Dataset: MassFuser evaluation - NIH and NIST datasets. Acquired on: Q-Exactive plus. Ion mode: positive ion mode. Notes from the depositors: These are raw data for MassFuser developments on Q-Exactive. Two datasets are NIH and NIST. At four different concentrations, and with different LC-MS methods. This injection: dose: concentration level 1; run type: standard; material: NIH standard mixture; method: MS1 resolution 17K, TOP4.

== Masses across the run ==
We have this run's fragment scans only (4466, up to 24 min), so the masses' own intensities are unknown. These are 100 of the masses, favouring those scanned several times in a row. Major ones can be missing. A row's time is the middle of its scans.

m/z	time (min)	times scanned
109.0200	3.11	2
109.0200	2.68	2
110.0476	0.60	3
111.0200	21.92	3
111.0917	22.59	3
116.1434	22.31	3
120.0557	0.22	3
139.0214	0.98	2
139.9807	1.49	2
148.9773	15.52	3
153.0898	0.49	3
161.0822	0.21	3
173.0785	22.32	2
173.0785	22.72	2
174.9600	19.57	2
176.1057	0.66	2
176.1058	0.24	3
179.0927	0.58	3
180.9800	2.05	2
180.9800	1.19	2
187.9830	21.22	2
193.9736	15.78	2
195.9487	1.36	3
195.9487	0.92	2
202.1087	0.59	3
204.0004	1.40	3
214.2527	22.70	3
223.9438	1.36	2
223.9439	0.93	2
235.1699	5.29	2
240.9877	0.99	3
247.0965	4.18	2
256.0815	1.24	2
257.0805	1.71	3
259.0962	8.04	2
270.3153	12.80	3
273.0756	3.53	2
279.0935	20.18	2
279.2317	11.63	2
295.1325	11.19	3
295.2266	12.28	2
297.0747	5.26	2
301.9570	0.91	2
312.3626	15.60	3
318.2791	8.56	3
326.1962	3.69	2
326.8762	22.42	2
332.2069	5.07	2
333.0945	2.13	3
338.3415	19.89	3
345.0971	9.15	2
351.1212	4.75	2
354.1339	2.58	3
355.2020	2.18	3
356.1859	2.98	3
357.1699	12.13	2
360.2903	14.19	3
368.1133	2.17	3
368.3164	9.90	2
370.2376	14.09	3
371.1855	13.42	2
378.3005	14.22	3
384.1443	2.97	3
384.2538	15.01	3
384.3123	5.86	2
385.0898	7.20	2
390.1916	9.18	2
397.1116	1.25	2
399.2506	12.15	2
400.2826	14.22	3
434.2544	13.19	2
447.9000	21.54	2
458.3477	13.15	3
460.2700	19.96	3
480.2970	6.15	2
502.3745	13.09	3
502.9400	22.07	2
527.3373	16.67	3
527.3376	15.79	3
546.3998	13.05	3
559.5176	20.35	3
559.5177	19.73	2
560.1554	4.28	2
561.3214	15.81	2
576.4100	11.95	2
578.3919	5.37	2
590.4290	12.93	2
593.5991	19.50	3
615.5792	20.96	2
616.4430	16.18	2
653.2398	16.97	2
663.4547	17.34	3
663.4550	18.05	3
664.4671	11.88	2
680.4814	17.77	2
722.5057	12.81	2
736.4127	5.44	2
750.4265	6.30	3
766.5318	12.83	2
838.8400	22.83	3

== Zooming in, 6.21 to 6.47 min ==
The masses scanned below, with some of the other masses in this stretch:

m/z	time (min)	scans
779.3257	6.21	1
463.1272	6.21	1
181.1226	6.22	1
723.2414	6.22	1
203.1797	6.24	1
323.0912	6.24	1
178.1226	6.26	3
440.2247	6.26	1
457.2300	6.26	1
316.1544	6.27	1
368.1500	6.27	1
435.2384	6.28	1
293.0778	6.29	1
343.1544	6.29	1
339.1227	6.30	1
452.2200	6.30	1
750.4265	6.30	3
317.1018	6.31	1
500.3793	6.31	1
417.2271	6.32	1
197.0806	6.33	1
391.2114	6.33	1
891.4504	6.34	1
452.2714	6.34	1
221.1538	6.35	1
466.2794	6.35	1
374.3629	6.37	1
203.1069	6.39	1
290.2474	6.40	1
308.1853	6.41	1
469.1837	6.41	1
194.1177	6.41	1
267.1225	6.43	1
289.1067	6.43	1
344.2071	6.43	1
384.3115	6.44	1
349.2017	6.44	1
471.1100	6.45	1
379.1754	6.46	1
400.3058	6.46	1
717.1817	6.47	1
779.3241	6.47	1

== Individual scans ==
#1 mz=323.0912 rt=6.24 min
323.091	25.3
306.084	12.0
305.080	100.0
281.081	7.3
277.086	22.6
Neutral formula C19H14O5 ([M+H]+); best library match Tetrangomycin, SMILES CC1(O)CC(=O)c2c(ccc3c2C(=O)c2cccc(O)c2C3=O)C1. Belongs to Phenylpropanoids and polyketides > Angucyclines.
Fragment ions: 277.086 C18H13O3+ (CH2O2 lost) | 281.081 C17H13O4+ (C2H2O lost) | 305.080 C19H13O4+ (H2O lost) | 323.091 C19H15O5+ (precursor)

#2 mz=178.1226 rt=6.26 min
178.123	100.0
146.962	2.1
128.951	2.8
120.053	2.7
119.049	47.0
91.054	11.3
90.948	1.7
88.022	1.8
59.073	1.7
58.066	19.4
Composition C11H16NO+; not identified further. Likely class: Benzene and substituted derivatives.
Fragment ions: 58.066 C3H8N+ | 91.054 C7H7+ (C4H9NO lost) | 119.049 C8H7O+ (C3H9N lost) | 178.123 C11H16NO+ (precursor)
Ranked candidates for C11H16NO [M]+: (3-formylphenyl)methyl-trimethylazanium, C[N+](C)(C)Cc1cccc(C=O)c1 34% | (2-formylphenyl)methyl-trimethylazanium, C[N+](C)(C)Cc1ccccc1C=O 27% | trimethyl(phenacyl)azanium, C[N+](C)(C)CC(=O)c1ccccc1 16% | (4-formylphenyl)methyl-trimethylazanium, C[N+](C)(C)Cc1ccc(C=O)cc1 4% | none of these 19%

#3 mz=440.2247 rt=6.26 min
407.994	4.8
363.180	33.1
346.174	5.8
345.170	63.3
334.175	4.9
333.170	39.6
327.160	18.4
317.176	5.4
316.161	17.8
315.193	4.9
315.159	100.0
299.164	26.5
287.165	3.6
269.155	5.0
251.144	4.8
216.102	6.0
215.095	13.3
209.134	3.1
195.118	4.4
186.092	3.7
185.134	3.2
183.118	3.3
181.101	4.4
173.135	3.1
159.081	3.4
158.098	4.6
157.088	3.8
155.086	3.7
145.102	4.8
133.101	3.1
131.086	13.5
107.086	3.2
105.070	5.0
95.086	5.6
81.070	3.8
Small ions: 131.086 C10H11+, 105.070 C8H9+, 95.086 C7H11+.

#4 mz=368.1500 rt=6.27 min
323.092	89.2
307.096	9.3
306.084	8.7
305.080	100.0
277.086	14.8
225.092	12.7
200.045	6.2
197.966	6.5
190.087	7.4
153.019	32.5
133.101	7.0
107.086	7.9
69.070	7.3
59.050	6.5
Ion formula probably C21H22NO5+.
Fragment ions: 59.050 C3H7O+ | 69.070 C5H9+ | 107.086 C8H11+ | 133.101 C10H13+ | 153.019 C7H5O4+ | 190.087 C11H12NO2+ | 225.092 C15H13O2+ | 277.086 C18H13O3+ (C3H9NO2 lost) | 305.080 C19H13O4+ | 307.096 C19H15O4+ (C2H7NO lost) | 323.092 C19H15O5+ (C2H7N lost)

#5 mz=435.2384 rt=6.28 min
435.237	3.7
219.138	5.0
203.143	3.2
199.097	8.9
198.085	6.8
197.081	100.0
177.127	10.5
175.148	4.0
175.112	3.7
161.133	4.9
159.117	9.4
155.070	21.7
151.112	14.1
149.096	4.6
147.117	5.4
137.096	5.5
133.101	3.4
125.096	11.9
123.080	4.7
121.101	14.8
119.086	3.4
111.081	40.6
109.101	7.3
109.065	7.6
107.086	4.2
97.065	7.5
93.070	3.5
Likely Penicyrone B, COc1c(C)c(C(C)(O)C=C(C)C(O)C(C)=CC2(C)OC(C)C3(C)OC23)oc(=O)c1C or a close isomer (C24H34O7, [M+H]+).
Fragment ions: 97.065 C6H9O+ | 107.086 C8H11+ | 109.065 C7H9O+ | 109.101 C8H13+ | 111.081 C7H11O+ | 121.101 C9H13+ | 123.080 C8H11O+ | 125.096 C8H13O+ | 137.096 C9H13O+ | 147.117 C11H15+ | 149.096 C10H13O+ | 151.112 C10H15O+ | 155.070 C8H11O3+ | 159.117 C12H15+ | 161.133 C12H17+ | 177.127 C12H17O+ | 197.081 C10H13O4+ | 199.097 C10H15O4+ | 219.138 C14H19O2+ | 435.237 C24H35O7+ (precursor)
Ranked candidates for C24H34O7 [M+H]+: Penicyrone B, COc1c(C)c(C(C)(O)C=C(C)C(O)C(C)=CC2(C)OC(C)C3(C)OC23)oc(=O)c1C 7% | Verrucosidinol, COc1c(C)c(C(C)(O)C(O)C(C)=CC(C)=CC2(C)OC(C)C3(C)OC23)oc(=O)c1C 6% | none of these 87%

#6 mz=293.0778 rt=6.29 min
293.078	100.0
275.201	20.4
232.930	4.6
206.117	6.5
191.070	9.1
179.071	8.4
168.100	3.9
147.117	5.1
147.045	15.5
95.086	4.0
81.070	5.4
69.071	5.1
Possibly a dimer of the ion at 147.045. Small ions: 95.086 C7H11+, 81.070 C6H9+, 69.071 C5H9+.

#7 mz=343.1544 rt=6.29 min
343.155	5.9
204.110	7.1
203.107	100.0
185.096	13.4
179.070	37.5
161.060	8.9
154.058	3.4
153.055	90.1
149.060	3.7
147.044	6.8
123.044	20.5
Composition C20H23O5+; not identified further.
Fragment ions: 123.044 C7H7O2+ | 147.044 C9H7O2+ | 153.055 C8H9O3+ | 161.060 C10H9O2+ | 179.070 C10H11O3+ | 185.096 C13H13O+ | 203.107 C13H15O2+ | 343.155 C20H23O5+ (precursor)

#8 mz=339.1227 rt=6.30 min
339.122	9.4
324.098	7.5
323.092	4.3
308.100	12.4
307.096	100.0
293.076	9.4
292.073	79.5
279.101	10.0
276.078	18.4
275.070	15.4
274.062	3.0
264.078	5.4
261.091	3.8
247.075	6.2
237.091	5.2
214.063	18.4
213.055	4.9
[M+H]+ of C20H18O5. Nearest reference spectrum Terphenyllin, c1(O)ccc(-c2cc(OC)c(-c3ccc(O)cc3)c(O)c2OC)cc1; the fit is partial, so an isomer is as likely. Class: Benzenoids > Benzene and substituted derivatives.
Fragment ions: 213.055 C13H9O3+ | 214.063 C13H10O3+• | 247.075 C17H11O2+ (C3H8O3 lost) | 261.091 C18H13O2+ (C2H6O3 lost) | 275.070 C18H11O3+ | 276.078 C18H12O3+• | 279.101 C18H15O3+ (C2H4O2 lost) | 292.073 C18H12O4+• | 307.096 C19H15O4+ (CH4O lost) | 339.122 C20H19O5+ (precursor)

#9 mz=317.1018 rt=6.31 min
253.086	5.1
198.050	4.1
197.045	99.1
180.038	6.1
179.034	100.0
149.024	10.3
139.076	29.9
Ion C17H17O6+, likely [M+H]+ of C17H16O6; structure open.
Fragment ions: 139.076 C8H11O2+ | 149.024 C8H5O3+ | 179.034 C9H7O4+ | 197.045 C9H9O5+ | 253.086 C16H13O3+ (CH2O2 + H2O lost)

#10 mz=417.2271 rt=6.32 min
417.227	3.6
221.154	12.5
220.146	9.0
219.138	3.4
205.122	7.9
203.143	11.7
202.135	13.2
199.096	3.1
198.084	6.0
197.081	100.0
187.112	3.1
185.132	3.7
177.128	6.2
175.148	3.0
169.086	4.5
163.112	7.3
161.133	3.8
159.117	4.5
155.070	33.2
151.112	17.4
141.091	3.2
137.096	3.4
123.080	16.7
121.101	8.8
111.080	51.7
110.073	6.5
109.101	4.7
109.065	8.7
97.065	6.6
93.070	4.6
Composition C24H33O6+; not identified further. Likely class: Fatty Acyls.
Fragment ions: 93.070 C7H9+ | 97.065 C6H9O+ | 109.065 C7H9O+ | 109.101 C8H13+ | 111.080 C7H11O+ | 121.101 C9H13+ | 123.080 C8H11O+ | 151.112 C10H15O+ | 155.070 C8H11O3+ | 159.117 C12H15+ | 163.112 C11H15O+ | 169.086 C9H13O3+ | 177.128 C12H17O+ | 197.081 C10H13O4+ | 202.135 C14H18O+• | 203.143 C14H19O+ | 205.122 C13H17O2+ | 221.154 C14H21O2+ | 417.227 C24H33O6+ (precursor)

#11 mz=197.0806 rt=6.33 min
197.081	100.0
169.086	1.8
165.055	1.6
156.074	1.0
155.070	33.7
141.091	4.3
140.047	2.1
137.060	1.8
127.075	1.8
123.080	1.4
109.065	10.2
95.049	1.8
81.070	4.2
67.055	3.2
Composition C10H13O4+; not identified further. Likely class: Organooxygen compounds. Possibly formed in the source.
Fragment ions: 67.055 C5H7+ | 81.070 C6H9+ | 95.049 C6H7O+ | 109.065 C7H9O+ (C3H4O3 lost) | 123.080 C8H11O+ (C2H2O3 lost) | 127.075 C7H11O2+ (C3H2O2 lost) | 137.060 C8H9O2+ (C2H4O2 lost) | 141.091 C8H13O2+ (C2O2 lost) | 155.070 C8H11O3+ (C2H2O lost) | 165.055 C9H9O3+ (CH4O lost) | 169.086 C9H13O3+ (CO lost) | 197.081 C10H13O4+ (precursor)

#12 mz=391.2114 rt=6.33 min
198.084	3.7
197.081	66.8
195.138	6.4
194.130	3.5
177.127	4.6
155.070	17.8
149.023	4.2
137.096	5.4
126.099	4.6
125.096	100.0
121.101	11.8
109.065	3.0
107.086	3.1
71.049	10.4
Composition C22H31O6+; not identified further.
Fragment ions: 71.049 C4H7O+ | 121.101 C9H13+ | 125.096 C8H13O+ | 137.096 C9H13O+ | 149.023 C8H5O3+ | 155.070 C8H11O3+ | 177.127 C12H17O+ | 195.138 C12H19O2+ | 197.081 C10H13O4+
Ranked candidates for C22H30O6 [M+H]+: COc1c(C)c(C(C)(O)C(O)C(C)=CC(C)=CC(C)=CC(C)=O)oc(=O)c1C (in silico) 14% | none of these 86%

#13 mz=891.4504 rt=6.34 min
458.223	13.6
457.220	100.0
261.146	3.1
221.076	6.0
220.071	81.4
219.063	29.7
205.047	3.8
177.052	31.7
Comes out with scan 5, and together they fit one molecule, C24H34O7, as [M+H]+ there and [2M+Na]+ here. The ion is then C48H68NaO14+.
Fragment ions: 177.052 C8H10NaO3+ | 219.063 C10H12NaO4+ | 220.071 C10H13NaO4+• | 457.220 C24H34NaO7+

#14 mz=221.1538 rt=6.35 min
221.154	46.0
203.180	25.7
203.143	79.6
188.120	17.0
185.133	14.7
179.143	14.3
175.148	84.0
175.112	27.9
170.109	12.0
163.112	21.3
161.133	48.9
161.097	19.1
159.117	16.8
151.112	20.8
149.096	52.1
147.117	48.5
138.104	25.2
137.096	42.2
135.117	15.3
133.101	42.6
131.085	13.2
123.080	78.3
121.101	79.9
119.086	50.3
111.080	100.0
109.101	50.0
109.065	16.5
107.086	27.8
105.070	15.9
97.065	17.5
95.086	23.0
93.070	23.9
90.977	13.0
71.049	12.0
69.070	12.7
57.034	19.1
Composition C14H21O2+; not identified further.
Fragment ions: 57.034 C3H5O+ | 69.070 C5H9+ | 71.049 C4H7O+ | 93.070 C7H9+ | 95.086 C7H11+ | 97.065 C6H9O+ | 105.070 C8H9+ | 107.086 C8H11+ | 109.065 C7H9O+ | 109.101 C8H13+ | 111.080 C7H11O+ | 119.086 C9H11+ | 121.101 C9H13+ | 123.080 C8H11O+ (C6H10O lost) | 131.085 C10H11+ (C4H10O2 lost) | 133.101 C10H13+ (C4H8O2 lost) | 135.117 C10H15+ (C4H6O2 lost) | 137.096 C9H13O+ (C5H8O lost) | 147.117 C11H15+ (C3H6O2 lost) | 149.096 C10H13O+ (C4H8O lost) | 151.112 C10H15O+ (C4H6O lost) | 159.117 C12H15+ (C2H6O2 lost) | 161.097 C11H13O+ (C3H8O lost) | 161.133 C12H17+ (C2H4O2 lost) | 163.112 C11H15O+ (C3H6O lost) | 170.109 C13H14+• | 175.112 C12H15O+ (C2H6O lost) | 175.148 C13H19+ (CH2O2 lost) | 179.143 C12H19O+ (C2H2O lost) | 185.133 C14H17+ (2 H2O lost) | 188.120 C13H16O+• | 203.143 C14H19O+ (H2O lost) | 221.154 C14H21O2+ (precursor)

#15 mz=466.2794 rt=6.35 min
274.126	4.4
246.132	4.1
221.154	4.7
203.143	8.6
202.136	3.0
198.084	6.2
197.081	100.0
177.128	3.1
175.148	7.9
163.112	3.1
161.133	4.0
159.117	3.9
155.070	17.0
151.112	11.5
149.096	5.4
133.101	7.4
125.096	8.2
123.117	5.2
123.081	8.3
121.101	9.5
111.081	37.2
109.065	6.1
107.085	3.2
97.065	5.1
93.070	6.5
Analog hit: Verrucosidinol | COc1c(C)c(C(C)(O)C(O)C(C)=CC(C)=CC2(C)OC(C)C3(C)OC23)oc(=O)c1C | [M+NH4]+ | delta +14.0157 | +CH2. (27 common, 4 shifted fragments) So [M+NH4]+ of C25H36O7. Suggests one more CH2 (methylated form or homolog). The scaffold is a hypothesis.
Fragment ions: 93.070 C7H9+ | 97.065 C6H9O+ | 107.085 C8H11+ | 109.065 C7H9O+ | 111.081 C7H11O+ | 121.101 C9H13+ | 123.081 C8H11O+ | 123.117 C9H15+ | 125.096 C8H13O+ | 133.101 C10H13+ | 149.096 C10H13O+ | 151.112 C10H15O+ | 155.070 C8H11O3+ | 159.117 C12H15+ | 161.133 C12H17+ | 163.112 C11H15O+ | 175.148 C13H19+ | 177.128 C12H17O+ | 197.081 C10H13O4+ | 203.143 C14H19O+ | 221.154 C14H21O2+

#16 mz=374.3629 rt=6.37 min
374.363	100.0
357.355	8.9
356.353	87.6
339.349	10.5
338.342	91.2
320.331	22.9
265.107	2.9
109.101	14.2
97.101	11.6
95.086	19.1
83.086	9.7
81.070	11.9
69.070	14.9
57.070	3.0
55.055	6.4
Composition C22H48NO3+; not identified further.
Fragment ions: 55.055 C4H7+ | 69.070 C5H9+ | 81.070 C6H9+ | 83.086 C6H11+ | 95.086 C7H11+ | 97.101 C7H13+ | 109.101 C8H13+ | 320.331 C22H42N+ (3 H2O lost) | 338.342 C22H44NO+ (2 H2O lost) | 356.353 C22H46NO2+ (H2O lost) | 374.363 C22H48NO3+ (precursor)

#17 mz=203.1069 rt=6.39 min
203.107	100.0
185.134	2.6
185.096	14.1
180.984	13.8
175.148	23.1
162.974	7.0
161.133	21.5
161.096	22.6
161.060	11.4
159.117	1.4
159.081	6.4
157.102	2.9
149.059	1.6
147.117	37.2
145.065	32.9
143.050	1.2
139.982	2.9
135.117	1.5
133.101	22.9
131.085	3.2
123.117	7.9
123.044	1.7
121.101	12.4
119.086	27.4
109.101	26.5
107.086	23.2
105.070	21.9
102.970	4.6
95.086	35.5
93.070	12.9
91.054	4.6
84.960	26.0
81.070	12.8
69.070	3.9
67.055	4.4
Composition C13H15O2+; not identified further.
Fragment ions: 67.055 C5H7+ | 69.070 C5H9+ | 81.070 C6H9+ | 91.054 C7H7+ | 93.070 C7H9+ | 95.086 C7H11+ | 105.070 C8H9+ (C5H6O2 lost) | 107.086 C8H11+ (C5H4O2 lost) | 119.086 C9H11+ (C4H4O2 lost) | 121.101 C9H13+ (C4H2O2 lost) | 123.044 C7H7O2+ (C6H8 lost) | 131.085 C10H11+ (C3H4O2 lost) | 133.101 C10H13+ (C3H2O2 lost) | 145.065 C10H9O+ (C3H6O lost) | 147.117 C11H15+ (C2O2 lost) | 149.059 C9H9O2+ (C4H6 lost) | 157.102 C12H13+ (CH2O2 lost) | 159.081 C11H11O+ (C2H4O lost) | 161.060 C10H9O2+ (C3H6 lost) | 161.096 C11H13O+ (C2H2O lost) | 185.096 C13H13O+ (H2O lost) | 203.107 C13H15O2+ (precursor)
Ranked candidates for C13H14O2 [M+H]+: CC(=O)c1ccc2c(c1)C=CC(C)(C)O2 8% | 1-(3-methyl-2,3-dihydrochromen-4-ylidene)propan-2-one, CC(=O)C=C1c2ccccc2OCC1C 4% | none of these 88%

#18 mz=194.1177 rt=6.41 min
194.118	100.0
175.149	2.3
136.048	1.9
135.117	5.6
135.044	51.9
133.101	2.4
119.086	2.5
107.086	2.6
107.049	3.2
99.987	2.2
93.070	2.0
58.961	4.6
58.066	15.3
Composition C11H16NO2+; not identified further.
Fragment ions: 58.066 C3H8N+ | 107.049 C7H7O+ (C4H9NO lost) | 107.086 C8H11+ (C3H5NO2 lost) | 119.086 C9H11+ (C2H5NO2 lost) | 133.101 C10H13+ (CH3NO2 lost) | 135.044 C8H7O2+ (C3H9N lost) | 135.117 C10H15+ (CHNO2 lost) | 194.118 C11H16NO2+ (precursor)

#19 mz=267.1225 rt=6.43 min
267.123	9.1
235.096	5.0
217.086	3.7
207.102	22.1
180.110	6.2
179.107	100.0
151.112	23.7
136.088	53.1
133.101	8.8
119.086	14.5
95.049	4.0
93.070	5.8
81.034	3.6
Composition C14H19O5+; not identified further.
Fragment ions: 93.070 C7H9+ | 95.049 C6H7O+ | 119.086 C9H11+ | 133.101 C10H13+ | 136.088 C9H12O+• | 151.112 C10H15O+ | 179.107 C11H15O2+ (C3H4O3 lost) | 207.102 C12H15O3+ (C2H4O2 lost) | 235.096 C13H15O4+ (CH4O lost) | 267.123 C14H19O5+ (precursor)

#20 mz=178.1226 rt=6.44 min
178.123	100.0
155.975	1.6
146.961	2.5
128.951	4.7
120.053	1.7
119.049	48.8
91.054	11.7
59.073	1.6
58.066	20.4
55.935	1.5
Composition C11H16NO+; not identified further. Likely class: Benzene and substituted derivatives.
Fragment ions: 58.066 C3H8N+ | 91.054 C7H7+ (C4H9NO lost) | 119.049 C8H7O+ (C3H9N lost) | 178.123 C11H16NO+ (precursor)
Ranked candidates for C11H16NO [M]+: (3-formylphenyl)methyl-trimethylazanium, C[N+](C)(C)Cc1cccc(C=O)c1 34% | (2-formylphenyl)methyl-trimethylazanium, C[N+](C)(C)Cc1ccccc1C=O 27% | trimethyl(phenacyl)azanium, C[N+](C)(C)CC(=O)c1ccccc1 16% | (4-formylphenyl)methyl-trimethylazanium, C[N+](C)(C)Cc1ccc(C=O)cc1 4% | none of these 19%

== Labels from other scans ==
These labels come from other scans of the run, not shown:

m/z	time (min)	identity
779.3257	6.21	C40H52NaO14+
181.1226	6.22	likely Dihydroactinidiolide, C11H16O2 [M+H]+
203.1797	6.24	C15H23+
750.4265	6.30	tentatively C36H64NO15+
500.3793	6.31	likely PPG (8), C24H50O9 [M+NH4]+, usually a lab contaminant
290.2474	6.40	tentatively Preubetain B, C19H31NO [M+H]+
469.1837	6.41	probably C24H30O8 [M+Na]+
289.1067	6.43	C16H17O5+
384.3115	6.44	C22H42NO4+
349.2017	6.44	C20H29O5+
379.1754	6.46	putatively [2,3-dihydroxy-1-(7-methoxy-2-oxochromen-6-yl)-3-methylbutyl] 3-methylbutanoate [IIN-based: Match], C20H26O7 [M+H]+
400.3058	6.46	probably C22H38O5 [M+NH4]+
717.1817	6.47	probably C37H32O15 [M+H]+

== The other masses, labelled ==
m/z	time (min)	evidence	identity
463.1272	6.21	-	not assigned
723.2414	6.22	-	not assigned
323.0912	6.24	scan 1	putatively Tetrangomycin, C19H14O5 [M+H]+
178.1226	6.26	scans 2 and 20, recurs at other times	C11H16NO+ (perhaps background, or a peak's tail)
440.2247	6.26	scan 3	not assigned
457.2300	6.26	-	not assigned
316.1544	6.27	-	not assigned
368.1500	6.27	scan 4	tentatively C21H22NO5+
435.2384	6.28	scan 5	likely Penicyrone B or an isomer, C24H34O7 [M+H]+
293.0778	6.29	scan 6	not assigned
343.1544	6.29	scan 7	C20H23O5+
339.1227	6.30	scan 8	tentatively Terphenyllin or an isomer, C20H18O5 [M+H]+
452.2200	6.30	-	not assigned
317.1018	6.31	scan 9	probably C17H16O6 [M+H]+
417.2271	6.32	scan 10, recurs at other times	C24H33O6+ (perhaps background, or a peak's tail)
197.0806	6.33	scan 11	C10H13O4+
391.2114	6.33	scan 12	C22H31O6+
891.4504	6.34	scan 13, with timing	probably [2M+Na]+ of the molecule that gives 435.2384 (likely Penicyrone B or an isomer)
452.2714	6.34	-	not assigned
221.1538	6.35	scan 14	C14H21O2+
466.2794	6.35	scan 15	probably C25H36O7 [M+NH4]+
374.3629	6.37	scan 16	C22H48NO3+
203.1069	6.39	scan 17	C13H15O2+
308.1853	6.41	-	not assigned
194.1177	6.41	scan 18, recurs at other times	C11H16NO2+ (perhaps background, or a peak's tail)
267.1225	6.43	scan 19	C14H19O5+
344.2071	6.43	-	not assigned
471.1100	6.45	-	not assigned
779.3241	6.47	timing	probably [2M+Na]+ of the molecule that gives 379.1754 (C20H26O7)

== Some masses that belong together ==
- At 6.28 min, 2 masses probably come from one molecule, likely Penicyrone B or an isomer (C24H34O7): 435.2384 [M+H]+ and 891.4504 [2M+Na]+.
- At 6.46 min, 2 masses probably come from one molecule, putatively [2,3-dihydroxy-1-(7-methoxy-2-oxochromen-6-yl)-3-methylbutyl] 3-methylbutanoate [IIN-based: Match] (C20H26O7): 379.1754 [M+H]+ and 779.3241 [2M+Na]+.